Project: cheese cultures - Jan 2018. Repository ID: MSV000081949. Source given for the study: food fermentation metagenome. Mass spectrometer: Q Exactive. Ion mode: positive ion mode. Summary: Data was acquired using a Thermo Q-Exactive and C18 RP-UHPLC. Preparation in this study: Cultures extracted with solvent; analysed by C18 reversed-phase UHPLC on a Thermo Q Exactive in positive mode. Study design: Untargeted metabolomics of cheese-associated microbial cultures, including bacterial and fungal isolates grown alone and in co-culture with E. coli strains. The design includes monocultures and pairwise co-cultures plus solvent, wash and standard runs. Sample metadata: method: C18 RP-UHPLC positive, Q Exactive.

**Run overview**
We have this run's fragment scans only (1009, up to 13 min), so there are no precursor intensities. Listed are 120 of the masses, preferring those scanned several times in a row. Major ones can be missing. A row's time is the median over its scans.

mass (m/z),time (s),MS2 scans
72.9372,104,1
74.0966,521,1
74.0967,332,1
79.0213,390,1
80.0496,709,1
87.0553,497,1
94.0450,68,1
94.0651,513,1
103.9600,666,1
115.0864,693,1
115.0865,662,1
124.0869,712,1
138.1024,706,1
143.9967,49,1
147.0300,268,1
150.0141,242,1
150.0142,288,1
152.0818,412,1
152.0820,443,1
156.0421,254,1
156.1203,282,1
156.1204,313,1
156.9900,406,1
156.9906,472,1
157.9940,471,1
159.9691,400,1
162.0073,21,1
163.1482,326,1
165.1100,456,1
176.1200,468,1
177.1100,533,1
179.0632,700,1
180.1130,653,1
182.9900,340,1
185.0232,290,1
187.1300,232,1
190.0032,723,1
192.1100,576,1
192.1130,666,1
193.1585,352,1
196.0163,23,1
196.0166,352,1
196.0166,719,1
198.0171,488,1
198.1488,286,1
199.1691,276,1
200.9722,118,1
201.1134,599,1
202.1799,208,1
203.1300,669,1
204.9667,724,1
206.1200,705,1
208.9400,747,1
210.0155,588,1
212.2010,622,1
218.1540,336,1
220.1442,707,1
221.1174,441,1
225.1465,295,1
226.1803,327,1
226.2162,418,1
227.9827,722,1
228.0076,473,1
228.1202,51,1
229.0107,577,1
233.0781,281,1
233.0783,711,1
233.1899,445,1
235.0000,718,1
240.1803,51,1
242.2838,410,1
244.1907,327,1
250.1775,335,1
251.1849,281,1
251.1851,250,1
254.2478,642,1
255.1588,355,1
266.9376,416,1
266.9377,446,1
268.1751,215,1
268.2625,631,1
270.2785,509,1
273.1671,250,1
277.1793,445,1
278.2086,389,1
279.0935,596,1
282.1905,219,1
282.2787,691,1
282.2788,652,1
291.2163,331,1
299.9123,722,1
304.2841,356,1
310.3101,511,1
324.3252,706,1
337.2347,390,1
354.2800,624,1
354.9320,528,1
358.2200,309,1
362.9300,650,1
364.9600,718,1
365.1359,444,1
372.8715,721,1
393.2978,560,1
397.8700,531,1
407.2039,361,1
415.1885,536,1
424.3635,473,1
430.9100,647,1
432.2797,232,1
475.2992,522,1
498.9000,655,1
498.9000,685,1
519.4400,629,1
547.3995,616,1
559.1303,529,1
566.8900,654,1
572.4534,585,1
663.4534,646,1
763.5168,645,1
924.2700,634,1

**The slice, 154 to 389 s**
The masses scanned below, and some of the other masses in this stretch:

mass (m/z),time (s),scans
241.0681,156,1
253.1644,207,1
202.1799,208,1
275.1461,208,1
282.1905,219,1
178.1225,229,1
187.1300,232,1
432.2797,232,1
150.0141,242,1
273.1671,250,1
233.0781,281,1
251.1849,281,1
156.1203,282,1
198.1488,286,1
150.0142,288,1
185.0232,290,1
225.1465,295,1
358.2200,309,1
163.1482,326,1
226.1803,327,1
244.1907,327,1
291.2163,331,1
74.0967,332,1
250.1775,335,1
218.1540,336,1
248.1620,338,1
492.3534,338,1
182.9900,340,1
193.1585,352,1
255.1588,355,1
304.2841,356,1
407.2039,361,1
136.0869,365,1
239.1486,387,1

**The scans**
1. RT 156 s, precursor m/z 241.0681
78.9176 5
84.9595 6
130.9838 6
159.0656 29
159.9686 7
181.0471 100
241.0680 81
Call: [M+Na]+ of C9H14O6: triacetin, CC(=O)OCC(COC(C)=O)OC(C)=O, or an isomer much like it. Confidence 0.95.
Candidates for C9H14O6 [M+Na]+, with the chance of each: triacetin, CC(=O)OCC(COC(C)=O)OC(C)=O (0.44); none of these (0.56)
Assigned peaks: 159.0656: C7H11O4+; 181.0471: C7H10NaO4+; 241.0680: precursor

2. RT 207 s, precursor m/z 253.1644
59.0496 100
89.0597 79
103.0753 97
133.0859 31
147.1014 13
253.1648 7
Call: Putatively 2,5,8,11,14-Pentaoxahexadecan-16-ol (C11H24O6, [M+H]+): C(COCCOC)OCCOCCOCCO. Compound class: Organic oxygen compounds > Organooxygen compounds.
Assigned peaks: 59.0496: C3H7O+; 89.0597: C4H9O2+; 103.0753: C5H11O2+ from *CCOCCOC; 133.0859: C6H13O3+; 147.1014: C7H15O3+ from *CCOCCOCCOC; 253.1648: precursor

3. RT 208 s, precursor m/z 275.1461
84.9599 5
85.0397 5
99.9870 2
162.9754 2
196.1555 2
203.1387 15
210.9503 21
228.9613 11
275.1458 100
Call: Comes out with scan 2, and the two masses fit one molecule, C11H24O6, as [M+H]+ there and [M+Na]+ here. That would make the ion C11H24NaO6+.

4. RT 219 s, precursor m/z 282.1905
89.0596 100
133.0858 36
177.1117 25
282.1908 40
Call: Likely 18-Crown-6, C1COCCOCCOCCOCCOCCO1 (C12H24O6, [M+NH4]+). Confidence 0.79. Likely class: Organooxygen compounds.
Candidates for C12H24O6 [M+NH4]+, with the chance of each: 18-Crown-6, C1COCCOCCOCCOCCOCCO1 (0.79); none of these (0.21)
Assigned peaks: 89.0596: C4H9O2+; 133.0858: C6H13O3+; 177.1117: C8H17O4+; 282.1908: precursor

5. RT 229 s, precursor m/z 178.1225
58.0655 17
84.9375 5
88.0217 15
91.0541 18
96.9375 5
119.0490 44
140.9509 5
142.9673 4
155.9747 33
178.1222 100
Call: Composition C11H16NO+; not identified further. Confidence 1.00.
Candidates for C11H16NO [M]+, with the chance of each: trimethyl(phenacyl)azanium, C[N+](C)(C)CC(=O)c1ccccc1 (0.23); (3-formylphenyl)methyl-trimethylazanium, C[N+](C)(C)Cc1cccc(C=O)c1 (0.18); (2-formylphenyl)methyl-trimethylazanium, C[N+](C)(C)Cc1ccccc1C=O (0.17); (4-formylphenyl)methyl-trimethylazanium, C[N+](C)(C)Cc1ccc(C=O)cc1 (0.04); none of these (0.38)
Assigned peaks: 58.0655: C3H8N+; 91.0541: C7H7+; 119.0490: C8H7O+; 178.1222: precursor

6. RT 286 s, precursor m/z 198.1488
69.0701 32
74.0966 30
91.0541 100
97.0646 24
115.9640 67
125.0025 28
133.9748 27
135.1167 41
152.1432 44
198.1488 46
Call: Composition C11H20NO2+; not identified further. A better scan would help confirm this. Confidence 0.97.
Assigned peaks: 69.0701: C5H9+; 91.0541: C7H7+; 97.0646: C6H9O+; 135.1167: C10H15+; 152.1432: C10H18N+; 198.1488: precursor

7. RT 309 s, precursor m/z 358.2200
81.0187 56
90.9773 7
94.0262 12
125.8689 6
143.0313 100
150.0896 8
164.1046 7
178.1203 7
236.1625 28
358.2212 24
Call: Candidate ion formulas, none certain: C16H33NNaO6+ 0.14. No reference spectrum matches.

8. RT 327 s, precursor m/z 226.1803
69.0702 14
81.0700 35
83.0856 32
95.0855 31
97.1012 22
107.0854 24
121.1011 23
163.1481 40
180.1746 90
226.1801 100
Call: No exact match. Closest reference: FA 13:1;O2 ([M+H-H2O]+ 227.1642), shifted by -0.9840 (+HN -O). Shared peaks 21, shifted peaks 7. Ion formula C13H24NO2+. Most simply O replaced by NH (such as acid to amide), position undetermined. The formula is firmer than the structure.
Assigned peaks: 69.0702: C5H9+; 81.0700: C6H9+; 83.0856: C6H11+; 95.0855: C7H11+; 97.1012: C7H13+; 107.0854: C8H11+; 121.1011: C9H13+; 163.1481: C12H19+; 180.1746: C12H22N+; 226.1801: precursor

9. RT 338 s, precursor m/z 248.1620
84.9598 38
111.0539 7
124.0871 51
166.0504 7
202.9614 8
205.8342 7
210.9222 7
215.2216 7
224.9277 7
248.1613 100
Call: Composition C13H23NNaO2+; not identified further. Another ion of the same compound would help confirm this.

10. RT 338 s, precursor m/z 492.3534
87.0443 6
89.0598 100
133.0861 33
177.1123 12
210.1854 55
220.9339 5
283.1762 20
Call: Candidate ion formulas, none certain: C25H50NO8+ 0.70. If C25H50NO8+: assigned ions: 283.1762 C12H27O7+, 210.1854 C13H24NO+, 177.1123 C8H17O4+, 133.0861 C6H13O3+, 89.0598 C4H9O2+, 87.0443 C4H7O2+. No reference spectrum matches.

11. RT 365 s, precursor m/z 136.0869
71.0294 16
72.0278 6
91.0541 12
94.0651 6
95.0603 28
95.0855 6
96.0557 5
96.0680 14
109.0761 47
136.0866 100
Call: Composition C7H10N3+; not identified further. Confidence 1.00.
Assigned peaks: 94.0651: C6H8N+; 95.0603: C5H7N2+; 96.0557: C4H6N3+; 109.0761: C6H9N2+; 136.0866: precursor

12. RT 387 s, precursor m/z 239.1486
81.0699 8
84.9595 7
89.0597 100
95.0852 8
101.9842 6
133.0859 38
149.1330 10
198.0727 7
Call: Likely pentaethylene glycol, OCCOCCOCCOCCOCCO or a close isomer (C10H22O6, [M+H]+). Confidence 0.82. Likely class: Organooxygen compounds.
Candidates for C10H22O6 [M+H]+, with the chance of each: pentaethylene glycol, OCCOCCOCCOCCOCCO (0.44); none of these (0.56)
Assigned peaks: 81.0699: C6H9+; 89.0597: C4H9O2+; 95.0852: C7H11+; 133.0859: C6H13O3+

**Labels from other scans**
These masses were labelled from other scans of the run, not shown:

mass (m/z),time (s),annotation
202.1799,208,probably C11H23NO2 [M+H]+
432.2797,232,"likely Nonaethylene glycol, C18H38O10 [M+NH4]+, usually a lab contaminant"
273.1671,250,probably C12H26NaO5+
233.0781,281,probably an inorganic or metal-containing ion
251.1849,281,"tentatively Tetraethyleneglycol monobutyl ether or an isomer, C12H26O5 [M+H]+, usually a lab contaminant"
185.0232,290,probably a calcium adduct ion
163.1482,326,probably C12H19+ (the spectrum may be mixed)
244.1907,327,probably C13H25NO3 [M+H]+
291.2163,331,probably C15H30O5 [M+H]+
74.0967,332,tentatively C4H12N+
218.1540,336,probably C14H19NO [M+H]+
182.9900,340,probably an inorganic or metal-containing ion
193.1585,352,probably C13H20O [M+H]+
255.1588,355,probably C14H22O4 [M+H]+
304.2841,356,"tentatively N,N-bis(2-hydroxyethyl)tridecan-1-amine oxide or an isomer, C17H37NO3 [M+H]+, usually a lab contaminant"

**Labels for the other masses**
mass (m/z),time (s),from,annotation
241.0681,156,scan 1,"triacetin or an isomer, C9H14O6 [M+Na]+"
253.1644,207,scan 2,"putatively 2,5,8,11,14-Pentaoxahexadecan-16-ol, C11H24O6 [M+H]+, usually a lab contaminant"
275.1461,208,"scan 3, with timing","probably [M+Na]+ of the molecule that gives 253.1644 (putatively 2,5,8,11,14-Pentaoxahexadecan-16-ol), usually a lab contaminant"
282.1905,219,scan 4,"likely 18-Crown-6, C12H24O6 [M+NH4]+, usually a lab contaminant"
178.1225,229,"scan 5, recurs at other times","C11H16NO+ (perhaps background, or a peak's tail)"
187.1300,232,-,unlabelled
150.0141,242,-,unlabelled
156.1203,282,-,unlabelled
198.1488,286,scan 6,probably C11H20NO2+
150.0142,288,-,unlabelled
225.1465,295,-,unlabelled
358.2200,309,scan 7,unlabelled
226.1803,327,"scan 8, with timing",probably [M+H-H2O]+ of the molecule that gives 244.1907 (C13H25NO3)
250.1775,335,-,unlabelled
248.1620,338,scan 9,probably C13H23NNaO2+
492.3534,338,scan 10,unlabelled
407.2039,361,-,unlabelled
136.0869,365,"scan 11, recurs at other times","C7H10N3+ (perhaps background, or a peak's tail)"
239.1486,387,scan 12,"likely pentaethylene glycol or an isomer, C10H22O6 [M+H]+, usually a lab contaminant"

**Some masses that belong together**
- At 207 s, 2 masses probably come from one molecule, putatively 2,5,8,11,14-Pentaoxahexadecan-16-ol (C11H24O6), usually a lab contaminant: 253.1644 [M+H]+ and 275.1461 [M+Na]+.
- At 327 s, 2 masses probably come from one molecule, C13H25NO3: 244.1907 [M+H]+ and 226.1803 [M+H-H2O]+.